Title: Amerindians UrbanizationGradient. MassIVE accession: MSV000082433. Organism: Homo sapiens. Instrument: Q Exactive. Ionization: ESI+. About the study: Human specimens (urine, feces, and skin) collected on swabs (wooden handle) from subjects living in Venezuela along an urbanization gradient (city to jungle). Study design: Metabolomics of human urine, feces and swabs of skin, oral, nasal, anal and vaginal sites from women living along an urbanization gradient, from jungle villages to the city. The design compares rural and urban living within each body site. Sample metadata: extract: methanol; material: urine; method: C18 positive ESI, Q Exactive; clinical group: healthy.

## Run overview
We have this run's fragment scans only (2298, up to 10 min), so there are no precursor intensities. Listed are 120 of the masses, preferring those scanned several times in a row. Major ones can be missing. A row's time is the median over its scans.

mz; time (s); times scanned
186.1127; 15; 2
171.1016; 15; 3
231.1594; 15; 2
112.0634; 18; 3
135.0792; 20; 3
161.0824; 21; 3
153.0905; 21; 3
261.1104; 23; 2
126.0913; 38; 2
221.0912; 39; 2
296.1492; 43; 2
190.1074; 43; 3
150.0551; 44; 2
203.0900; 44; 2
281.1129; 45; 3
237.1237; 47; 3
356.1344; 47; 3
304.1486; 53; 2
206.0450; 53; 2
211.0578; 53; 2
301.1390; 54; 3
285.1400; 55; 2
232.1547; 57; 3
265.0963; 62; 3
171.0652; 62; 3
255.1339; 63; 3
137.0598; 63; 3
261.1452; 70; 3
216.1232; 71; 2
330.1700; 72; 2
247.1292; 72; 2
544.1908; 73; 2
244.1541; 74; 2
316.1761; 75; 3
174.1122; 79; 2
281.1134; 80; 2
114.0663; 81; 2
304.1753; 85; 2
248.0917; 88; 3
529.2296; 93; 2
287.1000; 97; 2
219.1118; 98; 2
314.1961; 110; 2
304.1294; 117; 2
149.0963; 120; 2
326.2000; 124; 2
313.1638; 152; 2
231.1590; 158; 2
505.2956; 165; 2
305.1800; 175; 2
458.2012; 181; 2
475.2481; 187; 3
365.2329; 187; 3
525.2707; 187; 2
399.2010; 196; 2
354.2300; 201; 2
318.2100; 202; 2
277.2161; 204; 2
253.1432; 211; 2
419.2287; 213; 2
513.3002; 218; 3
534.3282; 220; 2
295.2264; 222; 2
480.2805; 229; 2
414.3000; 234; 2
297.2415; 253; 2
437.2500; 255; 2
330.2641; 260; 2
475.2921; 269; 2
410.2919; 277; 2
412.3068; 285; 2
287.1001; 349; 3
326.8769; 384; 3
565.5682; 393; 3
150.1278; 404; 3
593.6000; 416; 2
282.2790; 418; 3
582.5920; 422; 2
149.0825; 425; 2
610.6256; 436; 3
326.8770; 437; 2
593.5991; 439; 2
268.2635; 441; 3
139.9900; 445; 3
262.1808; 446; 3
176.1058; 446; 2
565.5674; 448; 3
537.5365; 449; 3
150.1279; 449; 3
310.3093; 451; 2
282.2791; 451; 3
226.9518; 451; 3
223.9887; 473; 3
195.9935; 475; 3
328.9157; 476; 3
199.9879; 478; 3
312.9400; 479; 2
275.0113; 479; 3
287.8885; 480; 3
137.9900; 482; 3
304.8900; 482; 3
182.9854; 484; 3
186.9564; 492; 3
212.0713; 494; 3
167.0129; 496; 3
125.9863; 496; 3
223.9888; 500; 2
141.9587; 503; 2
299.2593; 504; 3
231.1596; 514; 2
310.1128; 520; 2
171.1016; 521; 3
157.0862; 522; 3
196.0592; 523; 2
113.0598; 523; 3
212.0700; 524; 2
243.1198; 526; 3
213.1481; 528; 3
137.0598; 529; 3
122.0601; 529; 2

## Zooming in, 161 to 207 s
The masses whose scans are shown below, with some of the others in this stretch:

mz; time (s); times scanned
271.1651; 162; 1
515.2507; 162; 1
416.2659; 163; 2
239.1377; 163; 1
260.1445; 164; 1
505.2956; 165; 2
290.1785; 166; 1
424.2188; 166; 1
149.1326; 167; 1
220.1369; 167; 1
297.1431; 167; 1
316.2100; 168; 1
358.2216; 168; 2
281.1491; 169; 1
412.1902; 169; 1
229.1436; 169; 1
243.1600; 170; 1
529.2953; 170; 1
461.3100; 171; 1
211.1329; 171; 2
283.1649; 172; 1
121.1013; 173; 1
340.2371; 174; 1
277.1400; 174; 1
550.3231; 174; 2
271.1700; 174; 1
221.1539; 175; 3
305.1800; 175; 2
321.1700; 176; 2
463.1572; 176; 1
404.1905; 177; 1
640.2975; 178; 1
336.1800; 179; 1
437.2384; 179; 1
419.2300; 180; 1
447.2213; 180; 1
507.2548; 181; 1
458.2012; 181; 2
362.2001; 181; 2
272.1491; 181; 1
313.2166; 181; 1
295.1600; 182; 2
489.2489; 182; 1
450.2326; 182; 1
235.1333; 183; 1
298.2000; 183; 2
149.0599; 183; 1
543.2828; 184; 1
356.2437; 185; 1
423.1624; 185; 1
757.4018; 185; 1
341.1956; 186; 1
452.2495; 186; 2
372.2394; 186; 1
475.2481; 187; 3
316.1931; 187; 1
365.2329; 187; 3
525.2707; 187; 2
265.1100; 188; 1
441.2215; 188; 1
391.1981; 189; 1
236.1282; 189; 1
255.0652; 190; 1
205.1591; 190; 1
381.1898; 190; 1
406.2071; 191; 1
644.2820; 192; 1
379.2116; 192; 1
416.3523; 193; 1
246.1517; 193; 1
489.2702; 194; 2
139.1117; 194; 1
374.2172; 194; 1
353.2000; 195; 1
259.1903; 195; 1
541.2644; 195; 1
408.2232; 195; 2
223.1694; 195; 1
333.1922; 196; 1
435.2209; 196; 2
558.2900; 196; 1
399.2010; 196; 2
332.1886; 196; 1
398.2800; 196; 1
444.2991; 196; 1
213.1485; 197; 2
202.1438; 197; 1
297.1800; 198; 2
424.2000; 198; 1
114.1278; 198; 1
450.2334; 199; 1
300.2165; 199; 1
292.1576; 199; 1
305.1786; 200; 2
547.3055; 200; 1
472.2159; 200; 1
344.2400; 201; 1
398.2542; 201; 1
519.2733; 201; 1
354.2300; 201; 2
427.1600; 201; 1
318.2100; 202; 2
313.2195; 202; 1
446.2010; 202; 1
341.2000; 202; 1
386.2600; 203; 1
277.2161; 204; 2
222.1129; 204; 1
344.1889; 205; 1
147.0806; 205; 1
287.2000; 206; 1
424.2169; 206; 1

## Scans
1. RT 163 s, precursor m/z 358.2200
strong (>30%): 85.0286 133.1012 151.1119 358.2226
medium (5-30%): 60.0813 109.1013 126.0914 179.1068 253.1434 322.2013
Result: Probably CAR 11:2;O2, C18H31NO6, as [M+H]+. (p = 0.78).
Fragment ions: 60.0813 C3H10N+; 85.0286 C4H5O2+; 109.1013 C8H13+; 126.0914 C7H12NO+; 133.1012 C10H13+; 151.1119 C10H15O+; 179.1068 C11H15O2+; 253.1434 C14H21O4+; 322.2013 C18H28NO4+; 358.2226 C18H32NO6+ precursor

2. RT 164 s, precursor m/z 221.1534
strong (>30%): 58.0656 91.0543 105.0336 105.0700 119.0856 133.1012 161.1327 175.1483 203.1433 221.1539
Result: Ion formula C14H21O2+; adduct and structure open. (p = 1.00).
Fragment ions: 91.0543 C7H7+; 105.0336 C7H5O+; 105.0700 C8H9+; 119.0856 C9H11+; 133.1012 C10H13+; 161.1327 C12H17+; 175.1483 C13H19+; 203.1433 C14H19O+; 221.1539 C14H21O2+ precursor

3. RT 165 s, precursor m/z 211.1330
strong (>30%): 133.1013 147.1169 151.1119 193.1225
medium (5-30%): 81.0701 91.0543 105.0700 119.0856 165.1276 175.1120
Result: Ion formula C12H19O3+; adduct and structure open. (p = 1.00).
Fragment ions: 81.0701 C6H9+; 91.0543 C7H7+; 105.0700 C8H9+; 119.0856 C9H11+; 133.1013 C10H13+; 147.1169 C11H15+; 151.1119 C10H15O+; 165.1276 C11H17O+; 175.1120 C12H15O+; 193.1225 C12H17O2+

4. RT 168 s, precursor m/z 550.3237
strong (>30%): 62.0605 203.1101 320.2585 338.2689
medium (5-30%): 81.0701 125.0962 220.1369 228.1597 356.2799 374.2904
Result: Ion formula C26H48NO11+; adduct and structure open. (p = 0.99).
Fragment ions: 62.0605 C2H8NO+; 81.0701 C6H9+; 125.0962 C8H13O+; 228.1597 C12H22NO3+; 320.2585 C20H34NO2+; 338.2689 C20H36NO3+; 356.2799 C20H38NO4+; 374.2904 C20H40NO5+

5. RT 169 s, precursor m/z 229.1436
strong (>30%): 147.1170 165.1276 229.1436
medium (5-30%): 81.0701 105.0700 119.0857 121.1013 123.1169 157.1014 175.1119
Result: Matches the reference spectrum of FA 12:2;O2: C12H20O4, ion [M+H]+.
Fragment ions: 81.0701 C6H9+; 105.0700 C8H9+; 119.0857 C9H11+; 121.1013 C9H13+; 123.1169 C9H15+; 147.1170 C11H15+; 157.1014 C12H13+; 165.1276 C11H17O+; 175.1119 C12H15O+; 229.1436 C12H21O4+ precursor

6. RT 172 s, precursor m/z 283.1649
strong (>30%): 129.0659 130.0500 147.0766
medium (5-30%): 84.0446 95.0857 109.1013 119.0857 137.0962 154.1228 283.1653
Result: Ion formula C14H23N2O4+; adduct and structure open. (p = 0.99). Class: Carboxylic acids and derivatives.
Fragment ions: 84.0446 C4H6NO+; 95.0857 C7H11+; 109.1013 C8H13+; 119.0857 C9H11+; 129.0659 C5H9N2O2+; 130.0500 C5H8NO3+; 137.0962 C9H13O+; 147.0766 C5H11N2O3+; 154.1228 C9H16NO+; 283.1653 C14H23N2O4+ precursor

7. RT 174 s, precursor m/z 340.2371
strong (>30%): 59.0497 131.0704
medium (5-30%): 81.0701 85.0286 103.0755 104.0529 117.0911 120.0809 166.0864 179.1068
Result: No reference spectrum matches. No formula scored well. Low-mass fragments fit 120.0809 C8H10N+, 85.0286 C4H5O2+, 81.0701 C6H9+, 59.0497 C3H7O+.

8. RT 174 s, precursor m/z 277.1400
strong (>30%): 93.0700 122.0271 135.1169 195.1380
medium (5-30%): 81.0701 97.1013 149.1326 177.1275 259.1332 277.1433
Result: Ion formula C14H22NaO4+; adduct and structure open. This ion alone may not settle the call. (p = 0.91).
Fragment ions: 81.0701 C6H9+; 93.0700 C7H9+; 97.1013 C7H13+; 135.1169 C10H15+; 149.1326 C11H17+; 177.1275 C12H17O+; 195.1380 C12H19O2+; 277.1433 C14H22NaO4+ precursor

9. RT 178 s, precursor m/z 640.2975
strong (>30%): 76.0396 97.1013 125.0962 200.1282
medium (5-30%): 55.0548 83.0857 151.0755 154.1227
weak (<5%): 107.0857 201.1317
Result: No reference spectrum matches. Tentative formulas, best first: C31H46NO13+ 0.67. Assuming C31H46NO13+: peaks explained: 200.1282 C10H18NO3+, 154.1227 C9H16NO+, 151.0755 C9H11O2+, 125.0962 C8H13O+, 107.0857 C8H11+, 97.1013 C7H13+, 83.0857 C6H11+, 55.0548 C4H7+.

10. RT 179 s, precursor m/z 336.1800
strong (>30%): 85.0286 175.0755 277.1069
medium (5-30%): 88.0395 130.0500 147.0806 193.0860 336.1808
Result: Ion formula C18H26NO5+; adduct and structure open. (p = 0.91).
Fragment ions: 85.0286 C4H5O2+; 88.0395 C3H6NO2+; 130.0500 C5H8NO3+; 147.0806 C10H11O+; 175.0755 C11H11O2+; 193.0860 C11H13O3+; 277.1069 C15H17O5+; 336.1808 C18H26NO5+ precursor

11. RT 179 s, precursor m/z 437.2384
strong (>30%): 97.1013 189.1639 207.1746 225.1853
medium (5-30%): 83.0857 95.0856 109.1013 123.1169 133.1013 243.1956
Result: Likely formula C20H36O10 ([M+H]+, ion C20H37O10+). (p = 0.92). Class: Fatty Acyls.
Fragment ions: 83.0857 C6H11+; 95.0856 C7H11+; 97.1013 C7H13+; 109.1013 C8H13+; 123.1169 C9H15+; 133.1013 C10H13+; 189.1639 C14H21+; 207.1746 C14H23O+; 225.1853 C14H25O2+; 243.1956 C14H27O3+

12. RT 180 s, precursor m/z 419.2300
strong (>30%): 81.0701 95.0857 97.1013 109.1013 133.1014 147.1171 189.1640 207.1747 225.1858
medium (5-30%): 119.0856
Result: Likely formula C20H34O9 ([M+H]+, ion C20H35O9+). (p = 0.83).
Fragment ions: 81.0701 C6H9+; 95.0857 C7H11+; 97.1013 C7H13+; 109.1013 C8H13+; 119.0856 C9H11+; 133.1014 C10H13+; 147.1171 C11H15+; 189.1640 C14H21+; 207.1747 C14H23O+; 225.1858 C14H25O2+

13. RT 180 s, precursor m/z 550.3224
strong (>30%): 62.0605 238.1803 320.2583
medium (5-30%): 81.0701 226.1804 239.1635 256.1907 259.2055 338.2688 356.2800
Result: Likely formula C26H47NO11 ([M+H]+, ion C26H48NO11+). (p = 0.90).
Fragment ions: 62.0605 C2H8NO+; 81.0701 C6H9+; 226.1804 C13H24NO2+; 238.1803 C14H24NO2+; 239.1635 C14H23O3+; 256.1907 C14H26NO3+; 259.2055 C18H27O+; 320.2583 C20H34NO2+; 338.2688 C20H36NO3+; 356.2800 C20H38NO4+

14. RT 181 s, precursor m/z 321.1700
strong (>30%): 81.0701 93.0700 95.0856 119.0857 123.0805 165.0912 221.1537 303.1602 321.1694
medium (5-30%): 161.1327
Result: Ion formula probably C18H25O5+. (p = 0.66).
Fragment ions: 81.0701 C6H9+; 93.0700 C7H9+; 95.0856 C7H11+; 119.0857 C9H11+; 123.0805 C8H11O+; 161.1327 C12H17+; 165.0912 C10H13O2+; 221.1537 C14H21O2+; 303.1602 C18H23O4+; 321.1694 C18H25O5+ precursor

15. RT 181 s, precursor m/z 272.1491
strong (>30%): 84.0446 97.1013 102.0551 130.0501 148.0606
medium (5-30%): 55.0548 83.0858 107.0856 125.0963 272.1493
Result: Level 3: related to the [M+H-H2O]+ ion of 3-hydroxylauroyl glutamic acid, CCCCCCCCCC(O)CC(=O)NC(CCC(=O)O)C(=O)O, with -C4H8 (-56.0626 Da). 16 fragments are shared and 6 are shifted. That gives C13H22NO5+. The link is tentative.
Fragment ions: 55.0548 C4H7+; 83.0858 C6H11+; 84.0446 C4H6NO+; 97.1013 C7H13+; 102.0551 C4H8NO2+; 107.0856 C8H11+; 125.0963 C8H13O+; 130.0501 C5H8NO3+; 148.0606 C5H10NO4+; 272.1493 C13H22NO5+ precursor

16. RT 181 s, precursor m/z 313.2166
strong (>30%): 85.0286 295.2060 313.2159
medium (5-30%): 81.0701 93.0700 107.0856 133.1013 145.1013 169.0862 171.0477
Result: Ion formula C21H29O2+; adduct and structure open. Possibly formed in the source. (p = 1.00).
Fragment ions: 81.0701 C6H9+; 85.0286 C4H5O2+; 93.0700 C7H9+; 107.0856 C8H11+; 133.1013 C10H13+; 145.1013 C11H13+; 295.2060 C21H27O+; 313.2159 C21H29O2+ precursor

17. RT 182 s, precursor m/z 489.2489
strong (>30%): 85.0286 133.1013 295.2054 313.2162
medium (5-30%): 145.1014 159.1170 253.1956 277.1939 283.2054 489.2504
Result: Ion formula C27H37O8+; adduct and structure open. (p = 0.99). Class: Steroids and steroid derivatives.
Possible structures (probability): CC12CC(=O)C3C(CCC4CC(O)CCC43C)C1CCC2C(=O)COC1OC(C(=O)O)C(O)C(O)C1O as [M+H-2H2O]+, p=0.13; C#CC1(OC2OC(C(=O)O)C(O)C(O)C2O)CCC2C3CCC4=CC(=O)CCC4C3CCC21CC as [M+H]+, p=0.03; CC12CC(=O)C3C(CCC4CC(OC5OC(C(=O)O)C(O)C(O)C5O)CCC43C)C1CCC2C(=O)CO as [M+H-2H2O]+, p=0.03; something else, p=0.81
Fragment ions: 85.0286 C4H5O2+; 133.1013 C10H13+; 145.1014 C11H13+; 159.1170 C12H15+; 253.1956 C19H25+; 277.1939 C21H25+; 283.2054 C20H27O+; 295.2054 C21H27O+; 313.2162 C21H29O2+; 489.2504 C27H37O8+ precursor

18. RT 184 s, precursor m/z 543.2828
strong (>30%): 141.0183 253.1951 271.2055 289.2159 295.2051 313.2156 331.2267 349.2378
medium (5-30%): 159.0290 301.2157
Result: Likely formula C27H42O11 ([M+H]+, ion C27H43O11+). (p = 0.91).
Possible structures for C27H42O11 [M+H]+ (probability): CC12CCC(OC3OC(C(=O)O)C(O)C(O)C3O)CC1CCC1C2C(=O)CC2(C)C1CCC2(O)C(O)CO, p=0.16; Cortolone-3-glucuronide, CC12CC(OC3OC(C(=O)O)C(O)C(O)C3O)CCC1CCC1C2C(=O)CC2(C)C1CCC2(O)C(O)CO, p=0.07; CC12CCC(O)CC1CCC1C2C(O)CC2(C)C1CCC2(O)C(=O)COC1OC(C(=O)O)C(O)C(O)C1O, p=0.04; something else, p=0.73
Fragment ions: 141.0183 C6H5O4+; 159.0290 C6H7O5+; 253.1951 C19H25+; 271.2055 C19H27O+; 289.2159 C19H29O2+; 295.2051 C21H27O+; 301.2157 C20H29O2+; 313.2156 C21H29O2+; 331.2267 C21H31O3+; 349.2378 C21H33O4+

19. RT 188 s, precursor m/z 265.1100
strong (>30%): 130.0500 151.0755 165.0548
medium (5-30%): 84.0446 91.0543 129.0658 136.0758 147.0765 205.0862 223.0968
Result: Ion formula C11H21O5S+; adduct and structure open. This ion alone may not settle the call. (p = 0.91).
Fragment ions: 91.0543 C7H7+; 151.0755 C9H11O2+; 165.0548 C9H9O3+

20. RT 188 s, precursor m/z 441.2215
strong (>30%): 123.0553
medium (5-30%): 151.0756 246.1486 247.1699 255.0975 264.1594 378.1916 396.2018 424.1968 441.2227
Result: Ion formula C21H33N2O8+; adduct and structure open. (p = 0.93).
Fragment ions: 123.0553 C6H7N2O+; 151.0756 C9H11O2+; 246.1486 C15H20NO2+; 247.1699 C16H23O2+; 255.0975 C11H15N2O5+; 264.1594 C15H22NO3+; 378.1916 C20H28NO6+; 396.2018 C20H30NO7+; 424.1968 C21H30NO8+; 441.2227 C21H33N2O8+ precursor

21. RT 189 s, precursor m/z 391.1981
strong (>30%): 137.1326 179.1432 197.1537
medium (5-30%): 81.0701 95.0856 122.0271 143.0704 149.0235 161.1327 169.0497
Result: Likely formula C18H30O9 ([M+H]+, ion C18H31O9+). (p = 0.94).
Fragment ions: 81.0701 C6H9+; 95.0856 C7H11+; 137.1326 C10H17+; 143.0704 C7H11O3+; 149.0235 C8H5O3+; 161.1327 C12H17+; 169.0497 C8H9O4+; 179.1432 C12H19O+; 197.1537 C12H21O2+

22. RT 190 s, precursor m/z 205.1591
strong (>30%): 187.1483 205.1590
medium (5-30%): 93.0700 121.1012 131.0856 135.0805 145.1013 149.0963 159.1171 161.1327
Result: Ion formula C14H21O+; adduct and structure open. (p = 1.00).
Fragment ions: 93.0700 C7H9+; 121.1012 C9H13+; 131.0856 C10H11+; 135.0805 C9H11O+; 145.1013 C11H13+; 149.0963 C10H13O+; 159.1171 C12H15+; 161.1327 C12H17+; 187.1483 C14H19+; 205.1590 C14H21O+ precursor

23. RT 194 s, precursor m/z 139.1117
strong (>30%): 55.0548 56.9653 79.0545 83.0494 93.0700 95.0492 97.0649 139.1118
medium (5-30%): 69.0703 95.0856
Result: Ion formula C9H15O+; adduct and structure open. (p = 1.00).
Fragment ions: 55.0548 C4H7+; 69.0703 C5H9+; 79.0545 C6H7+; 83.0494 C5H7O+; 93.0700 C7H9+; 95.0492 C6H7O+; 95.0856 C7H11+; 97.0649 C6H9O+; 139.1118 C9H15O+ precursor

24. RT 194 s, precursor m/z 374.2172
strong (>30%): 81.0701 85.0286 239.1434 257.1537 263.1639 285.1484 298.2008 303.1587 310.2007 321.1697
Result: Ion formula C18H32NO7+; adduct and structure open. (p = 0.92).
Fragment ions: 81.0701 C6H9+; 85.0286 C4H5O2+; 239.1434 C17H19O+; 257.1537 C17H21O2+; 263.1639 C16H23O3+; 285.1484 C18H21O3+; 298.2008 C16H28NO4+; 303.1587 C18H23O4+; 310.2007 C17H28NO4+; 321.1697 C18H25O5+

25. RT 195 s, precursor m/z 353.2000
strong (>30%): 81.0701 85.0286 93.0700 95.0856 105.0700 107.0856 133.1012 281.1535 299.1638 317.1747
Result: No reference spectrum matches. No formula scored well. Low-mass fragments fit 133.1012 C10H13+, 107.0856 C8H11+, 105.0700 C8H9+, 95.0856 C7H11+, 93.0700 C7H9+, 85.0286 C4H5O2+, 81.0701 C6H9+.

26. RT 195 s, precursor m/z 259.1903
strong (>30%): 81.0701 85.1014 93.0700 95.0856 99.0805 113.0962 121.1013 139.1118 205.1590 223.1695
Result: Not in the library, but it fragments like FA 18:1;O2 offset by -56.0626 = -C4H8. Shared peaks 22, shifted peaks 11. Ion C14H27O4+, neutral C14H26O4. The scaffold is a hypothesis.
Fragment ions: 81.0701 C6H9+; 85.1014 C6H13+; 93.0700 C7H9+; 95.0856 C7H11+; 99.0805 C6H11O+; 113.0962 C7H13O+; 121.1013 C9H13+; 205.1590 C14H21O+; 223.1695 C14H23O2+

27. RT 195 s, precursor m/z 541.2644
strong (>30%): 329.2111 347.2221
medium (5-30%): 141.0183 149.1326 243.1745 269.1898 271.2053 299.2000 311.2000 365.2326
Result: [M+H]+ of C27H40O11; a weak lead is CC12CCC(OC3OC(C(=O)O)C(O)C(O)C3O)CC1CCC1C2C(=O)CC2(C)C1CCC2(O)C(=O)CO or something close to it. (p = 0.52).
Possible structures for C27H40O11 [M+H]+ (probability): CC12CCC(OC3OC(C(=O)O)C(O)C(O)C3O)CC1CCC1C2C(=O)CC2(C)C1CCC2(O)C(=O)CO, p=0.33; CC12CCC(O)CC1CCC1C2C(=O)CC2(C)C1CCC2(O)C(=O)COC1OC(C(=O)O)C(O)C(O)C1O, p=0.23; something else, p=0.44
Fragment ions: 141.0183 C6H5O4+; 149.1326 C11H17+; 243.1745 C17H23O+; 269.1898 C19H25O+; 271.2053 C19H27O+; 299.2000 C20H27O2+; 311.2000 C21H27O2+; 329.2111 C21H29O3+; 347.2221 C21H31O4+; 365.2326 C21H33O5+

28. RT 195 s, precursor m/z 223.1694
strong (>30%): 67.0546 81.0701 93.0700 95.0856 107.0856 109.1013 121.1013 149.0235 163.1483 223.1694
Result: Ion formula C14H23O2+; adduct and structure open. (p = 1.00).
Fragment ions: 67.0546 C5H7+; 81.0701 C6H9+; 93.0700 C7H9+; 95.0856 C7H11+; 107.0856 C8H11+; 109.1013 C8H13+; 121.1013 C9H13+; 163.1483 C12H19+; 223.1694 C14H23O2+ precursor

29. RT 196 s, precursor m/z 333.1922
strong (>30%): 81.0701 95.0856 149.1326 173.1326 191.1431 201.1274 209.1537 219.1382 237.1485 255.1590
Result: Ion formula probably C16H30NO4S+. The selected precursor is its M+1 isotope peak. (p = 0.82)

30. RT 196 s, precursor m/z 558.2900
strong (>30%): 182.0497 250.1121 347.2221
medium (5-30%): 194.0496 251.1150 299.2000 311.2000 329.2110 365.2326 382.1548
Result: Appears at about the same time as scan 27, and together they fit one molecule, C27H40O11, as [M+H]+ there and [M+NH4]+ here. That would make the ion C27H44NO11+.

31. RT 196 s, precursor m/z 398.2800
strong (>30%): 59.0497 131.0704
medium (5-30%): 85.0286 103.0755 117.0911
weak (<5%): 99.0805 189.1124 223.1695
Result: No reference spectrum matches. No formula scored well. Low-mass fragments fit 85.0286 C4H5O2+, 59.0497 C3H7O+.

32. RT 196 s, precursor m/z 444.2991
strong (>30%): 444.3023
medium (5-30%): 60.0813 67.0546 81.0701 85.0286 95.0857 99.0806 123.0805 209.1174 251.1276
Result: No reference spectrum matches. Tentative formulas, best first: C22H43N3O4P+ 0.09. Low-mass fragments fit 95.0857 C7H11+, 85.0286 C4H5O2+, 81.0701 C6H9+, 67.0546 C5H7+, 60.0813 C3H10N+. Commonly read as 85.0286 (the acylcarnitine marker), though other structures fit.

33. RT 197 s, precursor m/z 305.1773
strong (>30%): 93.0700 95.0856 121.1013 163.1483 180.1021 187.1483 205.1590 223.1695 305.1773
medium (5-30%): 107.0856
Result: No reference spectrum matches. Tentative formulas, best first: C15H29O4S+ 0.82. The first would be C15H28O4S as [M+H]+. Assuming C15H29O4S+: assigned ions: 223.1695 C14H23O2+, 205.1590 C14H21O+, 187.1483 C14H19+, 163.1483 C12H19+, 121.1013 C9H13+, 107.0856 C8H11+, 95.0856 C7H11+, 93.0700 C7H9+.

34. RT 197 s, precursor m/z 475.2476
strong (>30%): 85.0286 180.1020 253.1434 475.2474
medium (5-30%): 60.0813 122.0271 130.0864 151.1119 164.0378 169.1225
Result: Likely formula C22H38N2O7S ([M+H]+, ion C22H39N2O7S+). (p = 0.78).
Possible structures for C22H38N2O7S [M+H]+ (probability): CCCCCC=CC(CC(=O)OC(CC(=O)[O-])C[N+](C)(C)C)SCC(NC(C)=O)C(=O)O (in silico), p=0.15; something else, p=0.85
Fragment ions: 60.0813 C3H10N+; 85.0286 C4H5O2+; 122.0271 C3H8NO2S+; 130.0864 C6H12NO2+; 151.1119 C10H15O+; 164.0378 C5H10NO3S+; 169.1225 C10H17O2+; 180.1020 C10H14NO2+; 253.1434 C14H21O4+; 475.2474 C22H39N2O7S+ precursor

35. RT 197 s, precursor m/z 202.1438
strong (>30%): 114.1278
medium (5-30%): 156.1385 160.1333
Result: [M+H]+ of C10H19NO3, probably N-Acetylaminooctanoic acid, CCCCCCC(NC(C)=O)C(=O)O. (p = 0.73).
Possible structures for C10H19NO3 [M+H]+ (probability): N-Acetylaminooctanoic acid, CCCCCCC(NC(C)=O)C(=O)O, p=0.73; something else, p=0.27
Fragment ions: 114.1278 C7H16N+; 156.1385 C9H18NO+; 160.1333 C8H18NO2+

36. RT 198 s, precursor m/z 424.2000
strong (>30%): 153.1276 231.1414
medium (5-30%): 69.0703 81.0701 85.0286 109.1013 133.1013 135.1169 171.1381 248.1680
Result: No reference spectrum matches. Tentative formulas, best first: C18H34NO8S+ 0.68. The first would be C18H30O8S as [M+NH4]+. Assuming C18H34NO8S+: peaks explained: 248.1680 C12H26NO2S+, 231.1414 C12H23O2S+, 171.1381 C10H19O2+, 153.1276 C10H17O+, 135.1169 C10H15+, 133.1013 C10H13+, 109.1013 C8H13+, 85.0286 C4H5O2+, 81.0701 C6H9+, 69.0703 C5H9+. Mass differences fit C6H8O6 to 248.1680.

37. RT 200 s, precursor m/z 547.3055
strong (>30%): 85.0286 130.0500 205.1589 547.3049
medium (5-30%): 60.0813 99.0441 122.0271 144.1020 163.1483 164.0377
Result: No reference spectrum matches. Tentative formulas, best first: C26H47N2O8S+ 0.21. Low-mass fragments fit 163.1483 C12H19+, 130.0500 C5H8NO3+, 85.0286 C4H5O2+, 60.0813 C3H10N+. Commonly read as 85.0286 (the acylcarnitine marker), though other structures fit.

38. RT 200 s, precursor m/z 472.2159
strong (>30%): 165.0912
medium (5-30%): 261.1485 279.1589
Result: [M+NH4]+ of C22H30O10; probably alpha-CEHC glucuronide, Cc1c(C)c2c(c(C)c1OC1OC(C(=O)O)C(O)C(O)C1O)CCC(C)(CCC(=O)O)O2 or a near isomer. (p = 0.84).
Possible structures for C22H30O10 [M+NH4]+ (probability): alpha-CEHC glucuronide, Cc1c(C)c2c(c(C)c1OC1OC(C(=O)O)C(O)C(O)C1O)CCC(C)(CCC(=O)O)O2, p=0.35; something else, p=0.65
Fragment ions: 165.0912 C10H13O2+; 261.1485 C16H21O3+; 279.1589 C16H23O4+

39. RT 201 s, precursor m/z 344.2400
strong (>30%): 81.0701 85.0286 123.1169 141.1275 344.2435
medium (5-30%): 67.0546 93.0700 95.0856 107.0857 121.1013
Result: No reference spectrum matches. No formula scored well. Low-mass fragments fit 123.1169 C9H15+, 121.1013 C9H13+, 107.0857 C8H11+, 95.0856 C7H11+, 93.0700 C7H9+, 85.0286 C4H5O2+, 81.0701 C6H9+, 67.0546 C5H7+.

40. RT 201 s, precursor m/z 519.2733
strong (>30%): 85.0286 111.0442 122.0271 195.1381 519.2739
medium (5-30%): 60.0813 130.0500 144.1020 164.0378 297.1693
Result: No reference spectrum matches. Tentative formulas, best first: C24H43N2O8S+ 0.14. Low-mass fragments fit 130.0500 C5H8NO3+, 85.0286 C4H5O2+, 60.0813 C3H10N+. Commonly read as 85.0286 (the acylcarnitine marker), though other structures fit.

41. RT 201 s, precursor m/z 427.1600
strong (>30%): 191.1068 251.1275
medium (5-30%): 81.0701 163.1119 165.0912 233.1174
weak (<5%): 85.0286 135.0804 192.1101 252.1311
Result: Likely formula C20H26O10 ([M+H]+, ion C20H27O10+). (p = 0.83).
Fragment ions: 81.0701 C6H9+; 85.0286 C4H5O2+; 135.0804 C9H11O+; 163.1119 C11H15O+; 165.0912 C10H13O2+; 191.1068 C12H15O2+; 233.1174 C14H17O3+; 251.1275 C14H19O4+

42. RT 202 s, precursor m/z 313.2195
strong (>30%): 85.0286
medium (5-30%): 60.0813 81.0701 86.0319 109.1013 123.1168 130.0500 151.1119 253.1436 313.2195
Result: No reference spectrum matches. No formula scored well. Low-mass fragments fit 123.1168 C9H15+, 109.1013 C8H13+, 85.0286 C4H5O2+, 81.0701 C6H9+, 60.0813 C3H10N+. Commonly read as 85.0286 (the acylcarnitine marker), though other structures fit.

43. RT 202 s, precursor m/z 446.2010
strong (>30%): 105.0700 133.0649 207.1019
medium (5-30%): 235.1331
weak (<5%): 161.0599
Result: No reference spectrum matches. Tentative formulas, best first: C20H32NO10+ 0.52. The first would be C20H28O10 as [M+NH4]+. Assuming C20H32NO10+: assigned ions: 235.1331 C14H19O3+, 207.1019 C12H15O3+, 161.0599 C10H9O2+, 133.0649 C9H9O+, 105.0700 C8H9+.

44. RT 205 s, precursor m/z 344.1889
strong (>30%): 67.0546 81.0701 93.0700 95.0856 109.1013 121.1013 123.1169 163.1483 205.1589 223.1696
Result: Ion formula probably C17H30NO4S+. (p = 0.76).
Fragment ions: 67.0546 C5H7+; 81.0701 C6H9+; 93.0700 C7H9+; 95.0856 C7H11+; 109.1013 C8H13+; 121.1013 C9H13+; 123.1169 C9H15+; 163.1483 C12H19+; 205.1589 C14H21O+; 223.1696 C14H23O2+

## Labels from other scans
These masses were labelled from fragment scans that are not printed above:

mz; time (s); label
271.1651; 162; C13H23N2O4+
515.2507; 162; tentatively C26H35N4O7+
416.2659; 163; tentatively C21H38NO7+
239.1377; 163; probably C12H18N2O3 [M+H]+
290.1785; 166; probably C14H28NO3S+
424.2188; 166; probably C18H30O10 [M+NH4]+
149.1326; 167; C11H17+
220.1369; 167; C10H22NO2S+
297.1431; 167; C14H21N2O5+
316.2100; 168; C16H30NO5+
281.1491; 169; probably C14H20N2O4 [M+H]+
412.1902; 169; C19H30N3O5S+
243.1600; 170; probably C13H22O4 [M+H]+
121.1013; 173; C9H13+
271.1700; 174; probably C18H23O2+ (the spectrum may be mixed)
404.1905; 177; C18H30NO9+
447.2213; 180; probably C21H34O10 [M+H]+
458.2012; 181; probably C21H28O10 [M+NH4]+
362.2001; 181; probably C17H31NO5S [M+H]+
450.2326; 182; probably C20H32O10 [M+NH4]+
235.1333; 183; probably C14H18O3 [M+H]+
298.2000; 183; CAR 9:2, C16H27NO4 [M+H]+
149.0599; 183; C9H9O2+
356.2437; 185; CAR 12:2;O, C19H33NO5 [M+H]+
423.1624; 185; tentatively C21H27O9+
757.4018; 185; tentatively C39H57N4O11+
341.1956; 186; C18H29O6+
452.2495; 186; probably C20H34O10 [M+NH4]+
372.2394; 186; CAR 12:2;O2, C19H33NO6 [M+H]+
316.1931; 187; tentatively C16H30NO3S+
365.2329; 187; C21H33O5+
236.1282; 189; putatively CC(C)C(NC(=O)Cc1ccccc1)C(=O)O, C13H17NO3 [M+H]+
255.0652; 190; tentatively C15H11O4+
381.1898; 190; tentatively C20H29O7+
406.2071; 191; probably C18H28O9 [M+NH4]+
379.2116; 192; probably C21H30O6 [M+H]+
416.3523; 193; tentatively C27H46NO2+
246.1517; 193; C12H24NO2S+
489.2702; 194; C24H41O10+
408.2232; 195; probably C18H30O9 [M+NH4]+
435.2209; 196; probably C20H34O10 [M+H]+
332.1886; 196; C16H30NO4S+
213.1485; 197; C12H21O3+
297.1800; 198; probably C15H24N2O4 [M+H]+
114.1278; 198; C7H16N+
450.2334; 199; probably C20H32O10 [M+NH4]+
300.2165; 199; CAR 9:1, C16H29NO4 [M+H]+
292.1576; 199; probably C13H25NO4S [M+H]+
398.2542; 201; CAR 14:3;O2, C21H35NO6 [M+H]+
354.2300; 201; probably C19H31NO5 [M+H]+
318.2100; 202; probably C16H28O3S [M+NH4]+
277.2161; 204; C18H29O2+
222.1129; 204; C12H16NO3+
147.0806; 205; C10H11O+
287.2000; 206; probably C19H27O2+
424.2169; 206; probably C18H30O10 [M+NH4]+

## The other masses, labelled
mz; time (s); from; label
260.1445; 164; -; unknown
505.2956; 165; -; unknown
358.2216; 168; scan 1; likely CAR 11:2;O2, C18H31NO6 [M+H]+
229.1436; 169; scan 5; putatively FA 12:2;O2, C12H20O4 [M+H]+
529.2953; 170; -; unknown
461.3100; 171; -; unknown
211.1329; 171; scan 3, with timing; probably [M+H-H2O]+ of the molecule that gives 229.1436 (putatively FA 12:2;O2)
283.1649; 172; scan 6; C14H23N2O4+
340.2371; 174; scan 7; unknown
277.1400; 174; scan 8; probably C14H22NaO4+
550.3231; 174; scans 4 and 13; probably C26H47NO11 [M+H]+
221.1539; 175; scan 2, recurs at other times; C14H21O2+ (perhaps background, or a peak's tail)
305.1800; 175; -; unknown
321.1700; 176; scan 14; tentatively C18H25O5+
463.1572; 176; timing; probably [M+Na]+ of the molecule that gives 458.2012 (C21H28O10)
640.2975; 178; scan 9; unknown
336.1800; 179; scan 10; C18H26NO5+
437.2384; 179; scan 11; probably C20H36O10 [M+H]+
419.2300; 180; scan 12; probably C20H34O9 [M+H]+
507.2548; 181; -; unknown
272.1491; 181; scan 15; C13H22NO5+
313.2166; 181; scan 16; C21H29O2+
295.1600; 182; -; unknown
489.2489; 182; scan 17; C27H37O8+
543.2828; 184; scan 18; probably C27H42O11 [M+H]+
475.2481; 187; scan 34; probably C22H38N2O7S [M+H]+
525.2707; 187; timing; probably [M+H-H2O]+ of the molecule that gives 543.2828 (C27H42O11)
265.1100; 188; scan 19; probably C11H21O5S+
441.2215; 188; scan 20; C21H33N2O8+
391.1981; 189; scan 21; probably C18H30O9 [M+H]+
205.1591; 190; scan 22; C14H21O+
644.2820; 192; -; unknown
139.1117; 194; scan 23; C9H15O+
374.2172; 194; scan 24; C18H32NO7+
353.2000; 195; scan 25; unknown
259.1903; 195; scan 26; C14H27O4+
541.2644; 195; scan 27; tentatively CC12CCC(OC3OC(C(=O)O)C(O)C(O)C3O)CC1CCC1C2C(=O)CC2(C)C1CCC2(O)C(=O)CO or an isomer, C27H40O11 [M+H]+
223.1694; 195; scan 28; C14H23O2+
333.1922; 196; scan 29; perhaps an isotope peak of C16H30NO4S+
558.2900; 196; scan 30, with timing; probably [M+NH4]+ of the molecule that gives 541.2644 (C27H40O11)
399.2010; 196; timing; probably [M+H-2H2O]+ of the molecule that gives 435.2209 (C20H34O10)
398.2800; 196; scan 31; unknown
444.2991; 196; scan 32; unknown
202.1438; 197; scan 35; likely N-Acetylaminooctanoic acid, C10H19NO3 [M+H]+
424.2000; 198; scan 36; unknown
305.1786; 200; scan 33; unknown
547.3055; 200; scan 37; unknown
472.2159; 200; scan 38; likely alpha-CEHC glucuronide or an isomer, C22H30O10 [M+NH4]+
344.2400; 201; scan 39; unknown
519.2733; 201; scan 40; unknown
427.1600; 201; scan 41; probably C20H26O10 [M+H]+
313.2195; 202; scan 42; unknown
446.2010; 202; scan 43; unknown
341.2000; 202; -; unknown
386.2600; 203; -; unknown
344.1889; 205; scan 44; tentatively C17H30NO4S+

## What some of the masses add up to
- At 169 s, 2 masses probably come from one molecule, putatively FA 12:2;O2 (C12H20O4): 229.1436 [M+H]+ and 211.1329 [M+H-H2O]+.
- At 181 s, 2 masses probably come from one molecule, C21H28O10: 458.2012 [M+NH4]+ and 463.1572 [M+Na]+.
- At 184 s, 2 masses probably come from one molecule, C27H42O11: 543.2828 [M+H]+ and 525.2707 [M+H-H2O]+.
- At 195 s, 2 masses probably come from one molecule, tentatively CC12CCC(OC3OC(C(=O)O)C(O)C(O)C3O)CC1CCC1C2C(=O)CC2(C)C1CCC2(O)C(=O)CO or an isomer (C27H40O11): 541.2644 [M+H]+ and 558.2900 [M+NH4]+.
- At 196 s, 2 masses probably come from one molecule, C20H34O10: 435.2209 [M+H]+ and 399.2010 [M+H-2H2O]+.